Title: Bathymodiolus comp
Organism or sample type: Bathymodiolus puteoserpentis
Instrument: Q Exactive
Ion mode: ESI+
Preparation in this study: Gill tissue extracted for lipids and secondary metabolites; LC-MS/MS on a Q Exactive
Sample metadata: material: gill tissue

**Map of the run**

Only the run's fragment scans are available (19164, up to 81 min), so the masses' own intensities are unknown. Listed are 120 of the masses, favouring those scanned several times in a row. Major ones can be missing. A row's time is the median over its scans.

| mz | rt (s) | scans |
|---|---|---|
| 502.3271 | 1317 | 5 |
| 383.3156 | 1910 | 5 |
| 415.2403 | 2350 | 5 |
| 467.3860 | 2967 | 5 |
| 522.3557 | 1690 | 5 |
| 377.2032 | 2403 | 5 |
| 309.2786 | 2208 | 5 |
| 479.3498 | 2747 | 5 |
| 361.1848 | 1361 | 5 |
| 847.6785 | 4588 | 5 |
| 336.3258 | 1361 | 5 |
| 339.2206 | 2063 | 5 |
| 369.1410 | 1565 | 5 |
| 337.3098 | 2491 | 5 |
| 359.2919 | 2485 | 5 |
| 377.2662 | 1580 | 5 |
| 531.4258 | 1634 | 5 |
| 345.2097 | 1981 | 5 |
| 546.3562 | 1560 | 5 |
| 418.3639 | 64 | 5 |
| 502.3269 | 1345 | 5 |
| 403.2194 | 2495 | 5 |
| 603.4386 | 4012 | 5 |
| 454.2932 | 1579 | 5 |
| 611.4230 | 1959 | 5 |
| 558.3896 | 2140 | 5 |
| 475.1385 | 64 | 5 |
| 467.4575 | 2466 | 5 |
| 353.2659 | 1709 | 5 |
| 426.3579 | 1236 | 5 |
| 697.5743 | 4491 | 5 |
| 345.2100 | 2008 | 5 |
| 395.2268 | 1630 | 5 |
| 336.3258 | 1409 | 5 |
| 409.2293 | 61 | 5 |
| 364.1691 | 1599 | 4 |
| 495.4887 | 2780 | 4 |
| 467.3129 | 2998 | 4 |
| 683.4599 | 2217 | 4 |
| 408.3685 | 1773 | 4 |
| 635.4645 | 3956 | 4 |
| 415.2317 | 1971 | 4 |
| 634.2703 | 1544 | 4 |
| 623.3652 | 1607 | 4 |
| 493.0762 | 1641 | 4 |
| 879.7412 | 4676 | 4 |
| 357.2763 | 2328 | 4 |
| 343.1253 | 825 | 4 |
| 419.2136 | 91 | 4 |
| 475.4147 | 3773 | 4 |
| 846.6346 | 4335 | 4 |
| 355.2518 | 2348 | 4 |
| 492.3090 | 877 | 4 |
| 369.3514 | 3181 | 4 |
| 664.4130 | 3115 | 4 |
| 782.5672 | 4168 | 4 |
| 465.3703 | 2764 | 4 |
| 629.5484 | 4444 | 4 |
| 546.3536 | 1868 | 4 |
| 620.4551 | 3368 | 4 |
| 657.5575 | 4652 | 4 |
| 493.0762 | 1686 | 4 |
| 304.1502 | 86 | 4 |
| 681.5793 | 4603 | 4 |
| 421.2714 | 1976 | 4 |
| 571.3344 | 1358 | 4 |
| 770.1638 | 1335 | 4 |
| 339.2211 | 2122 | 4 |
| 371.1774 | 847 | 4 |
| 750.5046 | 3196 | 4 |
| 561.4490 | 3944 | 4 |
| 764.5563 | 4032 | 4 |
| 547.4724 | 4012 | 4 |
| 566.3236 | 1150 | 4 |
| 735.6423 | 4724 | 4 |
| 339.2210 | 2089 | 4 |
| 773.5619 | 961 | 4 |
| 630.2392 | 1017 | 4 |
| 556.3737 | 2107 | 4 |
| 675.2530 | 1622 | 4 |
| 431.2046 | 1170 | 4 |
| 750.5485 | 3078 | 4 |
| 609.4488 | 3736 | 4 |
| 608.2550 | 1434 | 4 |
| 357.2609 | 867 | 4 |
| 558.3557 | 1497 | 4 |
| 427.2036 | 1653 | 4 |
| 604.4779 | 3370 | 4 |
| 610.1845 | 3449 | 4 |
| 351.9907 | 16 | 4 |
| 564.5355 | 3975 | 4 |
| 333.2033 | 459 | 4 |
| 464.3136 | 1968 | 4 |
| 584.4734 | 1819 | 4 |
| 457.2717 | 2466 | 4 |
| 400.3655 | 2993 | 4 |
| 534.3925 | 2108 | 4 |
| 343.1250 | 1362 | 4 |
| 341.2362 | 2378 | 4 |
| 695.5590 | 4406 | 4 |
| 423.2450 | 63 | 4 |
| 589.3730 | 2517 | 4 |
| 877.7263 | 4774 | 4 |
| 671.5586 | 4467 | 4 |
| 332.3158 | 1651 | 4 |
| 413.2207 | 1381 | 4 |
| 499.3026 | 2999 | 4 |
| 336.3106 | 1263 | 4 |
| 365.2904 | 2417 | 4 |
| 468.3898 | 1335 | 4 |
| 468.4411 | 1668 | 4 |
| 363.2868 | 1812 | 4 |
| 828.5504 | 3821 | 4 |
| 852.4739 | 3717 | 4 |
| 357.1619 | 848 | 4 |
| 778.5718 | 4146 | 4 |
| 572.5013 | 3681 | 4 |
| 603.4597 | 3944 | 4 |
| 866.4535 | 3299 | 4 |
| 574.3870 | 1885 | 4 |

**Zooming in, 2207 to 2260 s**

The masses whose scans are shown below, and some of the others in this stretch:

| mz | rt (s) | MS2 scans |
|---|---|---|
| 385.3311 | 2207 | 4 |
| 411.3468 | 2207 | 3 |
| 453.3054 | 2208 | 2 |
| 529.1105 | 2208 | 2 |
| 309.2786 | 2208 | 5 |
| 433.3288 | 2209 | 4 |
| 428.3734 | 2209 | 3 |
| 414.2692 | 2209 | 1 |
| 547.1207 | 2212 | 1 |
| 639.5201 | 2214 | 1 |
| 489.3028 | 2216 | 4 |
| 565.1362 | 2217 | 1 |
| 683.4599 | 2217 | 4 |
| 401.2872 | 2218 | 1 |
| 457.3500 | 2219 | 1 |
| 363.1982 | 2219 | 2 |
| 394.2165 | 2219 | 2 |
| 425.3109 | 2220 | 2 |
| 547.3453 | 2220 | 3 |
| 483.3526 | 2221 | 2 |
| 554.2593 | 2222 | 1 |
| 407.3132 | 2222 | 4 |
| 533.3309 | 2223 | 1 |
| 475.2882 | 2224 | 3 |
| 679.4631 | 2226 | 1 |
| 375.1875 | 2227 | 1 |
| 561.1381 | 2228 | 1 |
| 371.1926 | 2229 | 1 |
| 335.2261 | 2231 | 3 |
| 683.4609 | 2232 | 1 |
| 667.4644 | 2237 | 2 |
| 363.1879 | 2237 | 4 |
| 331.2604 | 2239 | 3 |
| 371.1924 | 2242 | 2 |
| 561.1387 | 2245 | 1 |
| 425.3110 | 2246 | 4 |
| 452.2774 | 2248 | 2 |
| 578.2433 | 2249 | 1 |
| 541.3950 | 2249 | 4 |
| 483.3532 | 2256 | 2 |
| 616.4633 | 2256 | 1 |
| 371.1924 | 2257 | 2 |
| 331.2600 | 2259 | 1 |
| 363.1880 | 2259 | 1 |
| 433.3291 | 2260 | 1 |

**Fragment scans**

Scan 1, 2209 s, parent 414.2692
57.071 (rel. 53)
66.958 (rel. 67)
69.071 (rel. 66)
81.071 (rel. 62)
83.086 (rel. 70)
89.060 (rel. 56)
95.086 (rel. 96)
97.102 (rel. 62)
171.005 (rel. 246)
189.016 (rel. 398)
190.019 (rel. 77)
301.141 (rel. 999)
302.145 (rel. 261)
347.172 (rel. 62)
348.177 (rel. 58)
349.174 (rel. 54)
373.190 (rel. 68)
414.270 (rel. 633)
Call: Likely Dioctyl Phthalate, CCCCCCCCOC(=O)c1ccccc1C(=O)OCCCCCCCC or a close isomer (C24H38O4, [M+Na]+). What was isolated is the M+1 isotope of that ion. (p = 0.85)

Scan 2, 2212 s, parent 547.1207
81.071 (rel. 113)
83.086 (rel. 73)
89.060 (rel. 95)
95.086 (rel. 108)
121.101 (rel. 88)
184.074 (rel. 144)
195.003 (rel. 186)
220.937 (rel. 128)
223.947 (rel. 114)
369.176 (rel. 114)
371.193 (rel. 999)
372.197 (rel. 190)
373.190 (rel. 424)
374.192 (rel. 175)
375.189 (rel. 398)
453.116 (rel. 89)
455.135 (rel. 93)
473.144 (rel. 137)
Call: Small ions: 121.101 C9H13+, 95.086 C7H11+, 89.060 C4H9O2+, 83.086 C6H11+, 81.071 C6H9+.

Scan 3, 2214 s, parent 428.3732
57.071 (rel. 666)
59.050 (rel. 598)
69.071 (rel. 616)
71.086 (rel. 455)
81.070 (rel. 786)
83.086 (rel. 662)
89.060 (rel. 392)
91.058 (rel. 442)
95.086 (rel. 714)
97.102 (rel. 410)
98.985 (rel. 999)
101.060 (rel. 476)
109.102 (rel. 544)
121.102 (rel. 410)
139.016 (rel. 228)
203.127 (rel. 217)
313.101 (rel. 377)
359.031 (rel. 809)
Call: Likely formula C25H46O4 ([M+NH4]+, ion C25H50NO4+). (p = 0.77).
Assigned peaks:
- 121.102 C9H13+
- 109.102 C8H13+
- 101.060 C5H9O2+
- 97.102 C7H13+
- 95.086 C7H11+
- 83.086 C6H11+
- 81.070 C6H9+
- 71.086 C5H11+
- 69.071 C5H9+
- 59.050 C3H7O+
- 57.071 C4H9+

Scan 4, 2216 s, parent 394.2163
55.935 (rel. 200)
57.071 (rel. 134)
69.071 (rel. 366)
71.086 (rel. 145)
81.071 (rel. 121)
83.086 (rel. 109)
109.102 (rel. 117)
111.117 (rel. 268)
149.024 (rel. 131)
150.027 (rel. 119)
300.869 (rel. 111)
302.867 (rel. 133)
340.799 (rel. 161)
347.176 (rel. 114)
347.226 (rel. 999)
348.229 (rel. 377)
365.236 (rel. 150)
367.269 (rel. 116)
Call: Small ions: 111.117 C8H15+, 109.102 C8H13+, 83.086 C6H11+, 81.071 C6H9+, 71.086 C5H11+, 69.071 C5H9+, 57.071 C4H9+.

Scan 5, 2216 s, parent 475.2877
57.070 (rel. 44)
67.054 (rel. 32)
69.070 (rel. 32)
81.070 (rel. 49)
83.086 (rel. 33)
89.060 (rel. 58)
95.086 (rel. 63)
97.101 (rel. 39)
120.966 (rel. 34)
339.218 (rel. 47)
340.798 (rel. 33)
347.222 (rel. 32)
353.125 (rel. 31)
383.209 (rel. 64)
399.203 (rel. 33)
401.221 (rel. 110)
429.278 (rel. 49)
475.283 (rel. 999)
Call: Small ions: 97.101 C7H13+, 95.086 C7H11+, 89.060 C4H9O2+, 83.086 C6H11+, 81.070 C6H9+, 69.070 C5H9+, 67.054 C5H7+, 57.070 C4H9+. Often a marker: 89.060 (polyethylene glycol unit); isomers are possible.

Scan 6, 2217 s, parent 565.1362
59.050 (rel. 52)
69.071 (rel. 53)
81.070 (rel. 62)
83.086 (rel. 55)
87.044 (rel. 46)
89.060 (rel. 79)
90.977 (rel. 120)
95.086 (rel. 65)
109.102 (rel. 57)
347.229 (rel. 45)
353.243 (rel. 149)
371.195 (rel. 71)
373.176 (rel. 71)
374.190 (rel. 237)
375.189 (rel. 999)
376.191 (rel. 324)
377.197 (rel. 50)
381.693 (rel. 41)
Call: Small ions: 109.102 C8H13+, 95.086 C7H11+, 89.060 C4H9O2+, 83.086 C6H11+, 81.070 C6H9+, 69.071 C5H9+, 59.050 C3H7O+.

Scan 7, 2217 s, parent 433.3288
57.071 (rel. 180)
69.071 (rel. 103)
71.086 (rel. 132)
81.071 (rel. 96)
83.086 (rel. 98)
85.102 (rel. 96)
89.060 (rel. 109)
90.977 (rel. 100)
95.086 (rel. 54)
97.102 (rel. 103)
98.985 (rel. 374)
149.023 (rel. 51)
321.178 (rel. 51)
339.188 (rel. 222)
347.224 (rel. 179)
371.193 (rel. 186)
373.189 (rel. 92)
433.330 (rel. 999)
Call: Ion formula C25H46NaO4+; adduct and structure open. Another ion of the same compound would help confirm this. (p = 0.97).
Assigned peaks:
- 433.330 C25H46NaO4+ (precursor)
- 97.102 C7H13+
- 95.086 C7H11+
- 85.102 C6H13+
- 83.086 C6H11+
- 81.071 C6H9+
- 71.086 C5H11+
- 69.071 C5H9+
- 57.071 C4H9+

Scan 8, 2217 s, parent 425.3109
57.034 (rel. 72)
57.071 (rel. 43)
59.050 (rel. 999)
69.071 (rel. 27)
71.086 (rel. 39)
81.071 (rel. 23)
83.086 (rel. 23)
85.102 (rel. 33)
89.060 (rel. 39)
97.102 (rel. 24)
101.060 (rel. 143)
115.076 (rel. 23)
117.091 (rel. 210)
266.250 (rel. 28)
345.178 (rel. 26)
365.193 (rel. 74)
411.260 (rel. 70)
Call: [M+H]+ of C21H44O8, probably PPG (7), CC(O)COC(C)COC(C)COC(C)COC(C)COC(C)COC(C)CO. (p = 0.71). Class: Organooxygen compounds.
Candidates for C21H44O8 [M+H]+, with the chance of each:
- 71% PPG (7), CC(O)COC(C)COC(C)COC(C)COC(C)COC(C)COC(C)CO
- 29% not listed
Assigned peaks:
- 117.091 C6H13O2+
- 101.060 C5H9O2+
- 59.050 C3H7O+
- 57.071 C4H9+
- 57.034 C3H5O+

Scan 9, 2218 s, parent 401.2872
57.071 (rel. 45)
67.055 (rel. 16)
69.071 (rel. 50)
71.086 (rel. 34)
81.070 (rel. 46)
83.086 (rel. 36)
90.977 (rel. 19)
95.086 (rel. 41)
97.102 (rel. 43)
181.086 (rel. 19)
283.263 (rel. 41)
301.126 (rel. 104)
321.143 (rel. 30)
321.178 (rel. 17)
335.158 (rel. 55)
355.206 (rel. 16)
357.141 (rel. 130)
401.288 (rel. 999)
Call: Best ion formula, uncertain: C18H37N6O4+. This spectrum alone may not be enough to confirm it. (p = 0.55).
Assigned peaks:
- 401.288 C18H37N6O4+ (precursor)
- 181.086 C10H13O3+
- 97.102 C7H13+
- 95.086 C7H11+
- 83.086 C6H11+
- 81.070 C6H9+
- 71.086 C5H11+
- 69.071 C5H9+
- 67.055 C5H7+
- 57.071 C4H9+

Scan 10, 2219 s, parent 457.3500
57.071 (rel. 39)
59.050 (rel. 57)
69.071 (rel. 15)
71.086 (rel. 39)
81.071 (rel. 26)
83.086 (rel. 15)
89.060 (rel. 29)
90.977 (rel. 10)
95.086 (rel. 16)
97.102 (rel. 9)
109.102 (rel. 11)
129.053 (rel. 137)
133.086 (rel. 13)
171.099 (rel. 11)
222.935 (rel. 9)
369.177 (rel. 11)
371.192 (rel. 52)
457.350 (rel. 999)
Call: Best ion formula, uncertain: C24H50NaO6+. (p = 0.61).
Assigned peaks:
- 457.350 C24H50NaO6+ (precursor)
- 171.099 C7H16NaO3+
- 129.053 C4H10NaO3+
- 109.102 C8H13+
- 97.102 C7H13+
- 95.086 C7H11+
- 83.086 C6H11+
- 81.071 C6H9+
- 71.086 C5H11+
- 69.071 C5H9+
- 59.050 C3H7O+
- 57.071 C4H9+

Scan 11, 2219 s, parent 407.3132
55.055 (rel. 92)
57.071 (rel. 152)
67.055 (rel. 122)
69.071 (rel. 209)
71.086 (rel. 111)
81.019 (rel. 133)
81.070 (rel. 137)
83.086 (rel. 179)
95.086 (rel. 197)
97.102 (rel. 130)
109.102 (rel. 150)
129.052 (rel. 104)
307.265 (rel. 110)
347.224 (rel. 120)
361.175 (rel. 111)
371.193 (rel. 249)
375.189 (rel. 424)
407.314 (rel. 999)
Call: Ion formula C23H44NaO4+; adduct and structure open. (p = 0.94). Class: Glycerolipids. Another ion of the same compound would help confirm this.
Assigned peaks:
- 407.314 C23H44NaO4+ (precursor)
- 307.265 C20H35O2+
- 129.052 C4H10NaO3+
- 109.102 C8H13+
- 97.102 C7H13+
- 95.086 C7H11+
- 83.086 C6H11+
- 81.070 C6H9+
- 71.086 C5H11+
- 69.071 C5H9+
- 67.055 C5H7+
- 57.071 C4H9+
- 55.055 C4H7+

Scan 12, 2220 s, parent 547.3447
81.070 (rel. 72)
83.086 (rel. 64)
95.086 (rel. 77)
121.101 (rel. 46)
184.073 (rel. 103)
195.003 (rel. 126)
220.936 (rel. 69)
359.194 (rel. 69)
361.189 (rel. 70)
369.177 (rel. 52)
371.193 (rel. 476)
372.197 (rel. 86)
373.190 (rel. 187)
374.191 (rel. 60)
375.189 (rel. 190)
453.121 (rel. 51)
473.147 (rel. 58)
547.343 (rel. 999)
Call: Small ions: 121.101 C9H13+, 95.086 C7H11+, 83.086 C6H11+, 81.070 C6H9+.

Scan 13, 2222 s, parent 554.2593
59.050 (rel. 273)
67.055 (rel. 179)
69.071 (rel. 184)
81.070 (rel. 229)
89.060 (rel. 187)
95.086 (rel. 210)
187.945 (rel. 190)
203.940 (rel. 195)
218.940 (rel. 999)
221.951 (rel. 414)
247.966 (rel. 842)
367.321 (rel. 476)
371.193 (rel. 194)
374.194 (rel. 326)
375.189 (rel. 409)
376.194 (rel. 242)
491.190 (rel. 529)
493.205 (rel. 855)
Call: Small ions: 95.086 C7H11+, 89.060 C4H9O2+, 81.070 C6H9+, 69.071 C5H9+, 67.055 C5H7+. Often a marker: 89.060 (polyethylene glycol unit); isomers are possible.

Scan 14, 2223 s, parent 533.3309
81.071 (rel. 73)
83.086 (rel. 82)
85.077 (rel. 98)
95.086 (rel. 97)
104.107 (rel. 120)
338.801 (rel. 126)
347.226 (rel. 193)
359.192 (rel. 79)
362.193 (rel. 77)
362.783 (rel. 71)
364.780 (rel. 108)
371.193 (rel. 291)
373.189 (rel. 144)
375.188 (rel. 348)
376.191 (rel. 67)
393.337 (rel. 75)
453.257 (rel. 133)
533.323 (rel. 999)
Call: Small ions: 104.107 C5H14NO+, 95.086 C7H11+, 85.077 C4H9N2+, 83.086 C6H11+, 81.071 C6H9+. Often a marker: 104.107 (choline); isomers are possible.

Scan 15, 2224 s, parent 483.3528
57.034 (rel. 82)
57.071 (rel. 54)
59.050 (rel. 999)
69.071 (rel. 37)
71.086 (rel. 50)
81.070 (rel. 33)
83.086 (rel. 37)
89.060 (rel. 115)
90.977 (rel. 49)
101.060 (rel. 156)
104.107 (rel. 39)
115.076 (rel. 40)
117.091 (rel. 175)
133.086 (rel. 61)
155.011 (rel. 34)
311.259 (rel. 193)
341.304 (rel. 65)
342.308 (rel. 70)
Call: Likely PPG (8), CC(O)COC(C)COC(C)COC(C)COC(C)COC(C)COC(C)COC(C)CO or a close isomer (C24H50O9, [M+H]+). (p = 0.81).
Candidates for C24H50O9 [M+H]+, with the chance of each:
- 23% PPG (8), CC(O)COC(C)COC(C)COC(C)COC(C)COC(C)COC(C)COC(C)CO
- 13% CC(O)COC(C)COC(C)COC(C)COCC(C)OCC(C)OCC(C)OCC(C)O
- 64% not listed
Assigned peaks:
- 133.086 C6H13O3+
- 117.091 C6H13O2+
- 115.076 C6H11O2+
- 101.060 C5H9O2+
- 89.060 C4H9O2+
- 71.086 C5H11+
- 59.050 C3H7O+
- 57.071 C4H9+
- 57.034 C3H5O+

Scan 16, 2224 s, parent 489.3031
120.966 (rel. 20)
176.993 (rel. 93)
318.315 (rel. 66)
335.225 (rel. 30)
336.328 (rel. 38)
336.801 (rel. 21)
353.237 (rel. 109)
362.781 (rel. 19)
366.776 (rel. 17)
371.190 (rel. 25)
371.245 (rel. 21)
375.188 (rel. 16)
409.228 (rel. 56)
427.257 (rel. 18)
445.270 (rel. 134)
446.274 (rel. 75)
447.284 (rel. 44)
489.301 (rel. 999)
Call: Unassigned.

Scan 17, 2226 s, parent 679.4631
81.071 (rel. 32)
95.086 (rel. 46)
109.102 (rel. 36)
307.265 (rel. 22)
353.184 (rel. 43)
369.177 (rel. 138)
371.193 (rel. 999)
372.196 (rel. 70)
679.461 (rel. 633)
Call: Formula candidates: C36H63N4O8+ 0.11.

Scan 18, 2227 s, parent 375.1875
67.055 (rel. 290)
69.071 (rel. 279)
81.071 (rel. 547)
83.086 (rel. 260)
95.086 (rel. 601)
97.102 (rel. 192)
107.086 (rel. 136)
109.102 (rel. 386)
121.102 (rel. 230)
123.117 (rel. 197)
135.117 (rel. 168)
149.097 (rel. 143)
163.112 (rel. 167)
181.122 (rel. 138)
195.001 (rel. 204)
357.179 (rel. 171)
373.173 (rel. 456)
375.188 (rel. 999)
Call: Losses from the precursor: H2O to 357.179. Formula candidates: C15H27N4O7+ 0.65; C21H25F2N2O2+ 0.10. The first would be C15H26N4O7 as [M+H]+. Under C15H27N4O7+: assigned product ions: 357.179 C15H25N4O6+, 181.122 C11H17O2+, 163.112 C11H15O+, 149.097 C10H13O+, 135.117 C10H15+, 123.117 C9H15+, 121.102 C9H13+, 109.102 C8H13+, 107.086 C8H11+, 97.102 C7H13+, 95.086 C7H11+, 83.086 C6H11+, 81.071 C6H9+, 69.071 C5H9+, 67.055 C5H7+.

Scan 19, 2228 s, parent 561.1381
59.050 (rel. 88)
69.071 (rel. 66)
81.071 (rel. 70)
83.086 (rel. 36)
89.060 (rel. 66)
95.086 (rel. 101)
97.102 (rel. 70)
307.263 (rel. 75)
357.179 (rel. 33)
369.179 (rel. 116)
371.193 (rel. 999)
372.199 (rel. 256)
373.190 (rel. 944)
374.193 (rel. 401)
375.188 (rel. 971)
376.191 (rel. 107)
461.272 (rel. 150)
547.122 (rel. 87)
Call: Small ions: 97.102 C7H13+, 95.086 C7H11+, 89.060 C4H9O2+, 81.071 C6H9+, 59.050 C3H7O+.

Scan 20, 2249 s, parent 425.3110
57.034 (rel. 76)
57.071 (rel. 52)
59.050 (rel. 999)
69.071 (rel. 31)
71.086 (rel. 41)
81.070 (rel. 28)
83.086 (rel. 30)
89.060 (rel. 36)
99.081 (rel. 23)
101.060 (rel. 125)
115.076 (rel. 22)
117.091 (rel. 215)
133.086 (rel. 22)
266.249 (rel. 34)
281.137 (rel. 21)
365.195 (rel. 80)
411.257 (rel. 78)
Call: Tentative: PPG (7) (C21H44O8, [M+H]+), CC(O)COC(C)COC(C)COC(C)COC(C)COC(C)COC(C)CO, or a close isomer.
Assigned peaks:
- 117.091 C6H13O2+
- 115.076 C6H11O2+
- 99.081 C6H11O+
- 89.060 C4H9O2+
- 59.050 C3H7O+
- 57.034 C3H5O+

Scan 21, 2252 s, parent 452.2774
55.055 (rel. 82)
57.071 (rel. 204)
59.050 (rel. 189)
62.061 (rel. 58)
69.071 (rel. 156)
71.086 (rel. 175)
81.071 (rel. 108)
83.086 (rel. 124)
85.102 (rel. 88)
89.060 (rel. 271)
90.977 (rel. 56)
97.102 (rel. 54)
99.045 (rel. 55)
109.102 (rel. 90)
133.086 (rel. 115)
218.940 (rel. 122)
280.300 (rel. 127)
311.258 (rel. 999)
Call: LPE 16:1, C21H42NO7P, [M+H]+; lysophosphatidylethanolamine by its class-specific fragments.
Assigned peaks:
- 311.258 C19H35O3+
- 280.300 C19H38N+
- 133.086 C6H13O3+
- 109.102 C8H13+
- 99.045 C5H7O2+
- 97.102 C7H13+
- 89.060 C4H9O2+
- 85.102 C6H13+
- 83.086 C6H11+
- 81.071 C6H9+
- 71.086 C5H11+
- 69.071 C5H9+
- 62.061 C2H8NO+
- 59.050 C3H7O+
- 57.071 C4H9+
- 55.055 C4H7+

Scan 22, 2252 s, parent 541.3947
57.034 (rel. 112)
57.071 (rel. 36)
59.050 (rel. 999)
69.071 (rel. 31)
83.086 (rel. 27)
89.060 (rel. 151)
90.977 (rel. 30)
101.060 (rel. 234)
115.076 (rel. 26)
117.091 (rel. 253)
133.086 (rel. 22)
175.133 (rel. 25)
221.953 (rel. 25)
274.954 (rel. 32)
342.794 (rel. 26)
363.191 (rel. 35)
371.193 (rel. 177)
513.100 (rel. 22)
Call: Tentative: PPG (9) (C27H56O10, [M+H]+), CC(O)COC(C)COC(C)COC(C)COC(C)COC(C)COC(C)COC(C)COC(C)CO, or a close isomer.
Assigned peaks:
- 175.133 C9H19O3+
- 117.091 C6H13O2+
- 115.076 C6H11O2+
- 59.050 C3H7O+
- 57.034 C3H5O+

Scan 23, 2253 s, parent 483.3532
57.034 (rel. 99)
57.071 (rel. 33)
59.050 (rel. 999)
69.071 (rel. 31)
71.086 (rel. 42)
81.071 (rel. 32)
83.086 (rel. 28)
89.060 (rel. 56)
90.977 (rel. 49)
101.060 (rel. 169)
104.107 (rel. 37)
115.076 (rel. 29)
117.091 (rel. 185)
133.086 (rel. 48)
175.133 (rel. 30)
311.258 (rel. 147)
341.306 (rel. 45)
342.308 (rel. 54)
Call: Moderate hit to PPG (8), CC(O)COC(C)COC(C)COC(C)COC(C)COC(C)COC(C)COC(C)CO; C24H50O9 as [M+H]+. The formula is firmer than the structure.
Assigned peaks:
- 175.133 C9H19O3+
- 117.091 C6H13O2+
- 115.076 C6H11O2+
- 59.050 C3H7O+
- 57.034 C3H5O+

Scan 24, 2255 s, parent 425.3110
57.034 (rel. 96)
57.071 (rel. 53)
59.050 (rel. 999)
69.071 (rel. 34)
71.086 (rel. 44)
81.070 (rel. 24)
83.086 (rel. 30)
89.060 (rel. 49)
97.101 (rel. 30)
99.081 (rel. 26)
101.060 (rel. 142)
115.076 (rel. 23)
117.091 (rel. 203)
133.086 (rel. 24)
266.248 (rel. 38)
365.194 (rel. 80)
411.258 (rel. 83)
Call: [M+H]+ of C21H44O8. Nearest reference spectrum PPG (7), CC(O)COC(C)COC(C)COC(C)COC(C)COC(C)COC(C)CO; the fit is partial, so an isomer is as likely.
Assigned peaks:
- 117.091 C6H13O2+
- 115.076 C6H11O2+
- 99.081 C6H11O+
- 89.060 C4H9O2+
- 59.050 C3H7O+
- 57.034 C3H5O+

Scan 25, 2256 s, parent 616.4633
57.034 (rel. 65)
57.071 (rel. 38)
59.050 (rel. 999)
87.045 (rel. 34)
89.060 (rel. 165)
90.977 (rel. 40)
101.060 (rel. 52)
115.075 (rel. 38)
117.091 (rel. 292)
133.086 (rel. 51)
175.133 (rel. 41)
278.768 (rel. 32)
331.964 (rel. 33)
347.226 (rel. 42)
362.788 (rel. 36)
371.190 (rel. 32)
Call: [M+NH4]+ of C30H62O11: PPG (10), CC(O)COC(C)COC(C)COC(C)COC(C)COC(C)COC(C)COC(C)COC(C)COC(C)CO, or an isomer much like it. (p = 0.95).
Candidates for C30H62O11 [M+NH4]+, with the chance of each:
- 39% PPG (10), CC(O)COC(C)COC(C)COC(C)COC(C)COC(C)COC(C)COC(C)COC(C)COC(C)CO
- 6% CC(O)COC(C)COC(C)COC(C)COC(C)COCC(C)OCC(C)OCC(C)OCC(C)OCC(C)O
- 55% not listed
Assigned peaks:
- 175.133 C9H19O3+
- 133.086 C6H13O3+
- 117.091 C6H13O2+
- 101.060 C5H9O2+
- 89.060 C4H9O2+
- 59.050 C3H7O+
- 57.034 C3H5O+

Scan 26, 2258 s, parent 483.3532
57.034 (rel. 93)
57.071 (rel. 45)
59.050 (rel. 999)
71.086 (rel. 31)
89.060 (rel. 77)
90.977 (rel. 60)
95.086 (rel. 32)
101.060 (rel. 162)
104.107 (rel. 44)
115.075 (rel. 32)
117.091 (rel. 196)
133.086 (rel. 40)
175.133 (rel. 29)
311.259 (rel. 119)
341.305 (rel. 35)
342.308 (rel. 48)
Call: Level 3: C24H50O9 | [M+H]+ | PPG (8) or isomer | CC(O)COC(C)COC(C)COC(C)COC(C)COC(C)COC(C)COC(C)CO.
Assigned peaks:
- 175.133 C9H19O3+
- 117.091 C6H13O2+
- 115.075 C6H11O2+
- 59.050 C3H7O+
- 57.034 C3H5O+

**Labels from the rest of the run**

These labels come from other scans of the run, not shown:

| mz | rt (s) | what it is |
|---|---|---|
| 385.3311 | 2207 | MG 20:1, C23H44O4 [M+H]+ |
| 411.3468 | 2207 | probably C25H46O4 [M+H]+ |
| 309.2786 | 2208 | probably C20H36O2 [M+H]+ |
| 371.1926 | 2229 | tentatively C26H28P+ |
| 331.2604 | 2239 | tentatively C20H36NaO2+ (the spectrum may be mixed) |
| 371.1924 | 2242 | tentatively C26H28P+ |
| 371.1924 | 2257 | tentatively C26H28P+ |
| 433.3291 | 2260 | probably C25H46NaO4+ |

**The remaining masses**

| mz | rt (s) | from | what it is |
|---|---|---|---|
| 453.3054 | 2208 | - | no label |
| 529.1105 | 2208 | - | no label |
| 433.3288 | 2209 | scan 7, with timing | probably [M+Na]+ of the molecule that gives 411.3468 (C25H46O4) |
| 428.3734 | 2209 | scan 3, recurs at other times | probably C25H46O4 [M+NH4]+ (perhaps background, or a peak's tail) |
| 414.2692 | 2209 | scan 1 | perhaps an isotope peak of C24H38NaO4+ |
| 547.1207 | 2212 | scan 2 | no label |
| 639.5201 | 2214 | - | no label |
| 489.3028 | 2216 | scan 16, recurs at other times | no label (perhaps background, or a peak's tail) |
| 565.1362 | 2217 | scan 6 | no label |
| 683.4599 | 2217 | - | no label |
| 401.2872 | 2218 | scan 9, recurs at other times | tentatively C18H37N6O4+ (perhaps background, or a peak's tail) |
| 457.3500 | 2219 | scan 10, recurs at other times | tentatively C24H50NaO6+ (perhaps background, or a peak's tail) |
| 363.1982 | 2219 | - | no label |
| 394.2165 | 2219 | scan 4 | no label |
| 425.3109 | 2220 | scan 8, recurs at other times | likely PPG (7), C21H44O8 [M+H]+, usually a lab contaminant (perhaps background, or a peak's tail) |
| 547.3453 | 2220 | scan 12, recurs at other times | no label (perhaps background, or a peak's tail) |
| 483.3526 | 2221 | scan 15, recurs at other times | likely PPG (8) or an isomer, C24H50O9 [M+H]+, usually a lab contaminant (perhaps background, or a peak's tail) |
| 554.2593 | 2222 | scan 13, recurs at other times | no label (perhaps background, or a peak's tail) |
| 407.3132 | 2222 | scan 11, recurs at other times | probably C23H44NaO4+ (perhaps background, or a peak's tail) |
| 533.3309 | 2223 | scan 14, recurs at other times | no label (perhaps background, or a peak's tail) |
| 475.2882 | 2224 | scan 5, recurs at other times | no label (perhaps background, or a peak's tail) |
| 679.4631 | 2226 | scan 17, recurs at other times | no label (perhaps background, or a peak's tail) |
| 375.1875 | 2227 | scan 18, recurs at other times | no label (perhaps background, or a peak's tail) |
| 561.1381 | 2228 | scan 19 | no label |
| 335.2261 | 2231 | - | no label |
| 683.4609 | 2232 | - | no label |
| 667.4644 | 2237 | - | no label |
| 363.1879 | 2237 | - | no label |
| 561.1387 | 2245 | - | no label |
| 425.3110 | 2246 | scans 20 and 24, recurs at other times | tentatively PPG (7) or an isomer, C21H44O8 [M+H]+, usually a lab contaminant (perhaps background, or a peak's tail) |
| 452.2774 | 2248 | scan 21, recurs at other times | LPE 16:1, C21H42NO7P [M+H]+ (perhaps background, or a peak's tail) |
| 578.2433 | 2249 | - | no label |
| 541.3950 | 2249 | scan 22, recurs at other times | tentatively PPG (9) or an isomer, C27H56O10 [M+H]+, usually a lab contaminant (perhaps background, or a peak's tail) |
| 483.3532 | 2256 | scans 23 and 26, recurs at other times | tentatively PPG (8) or an isomer, C24H50O9 [M+H]+, usually a lab contaminant (perhaps background, or a peak's tail) |
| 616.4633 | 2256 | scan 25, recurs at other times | PPG (10) or an isomer, C30H62O11 [M+NH4]+, usually a lab contaminant (perhaps background, or a peak's tail) |
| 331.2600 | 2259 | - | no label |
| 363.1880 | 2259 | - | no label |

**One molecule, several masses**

- At 2207 s, 2 masses probably come from one molecule, C25H46O4: 411.3468 [M+H]+ and 433.3288 [M+Na]+.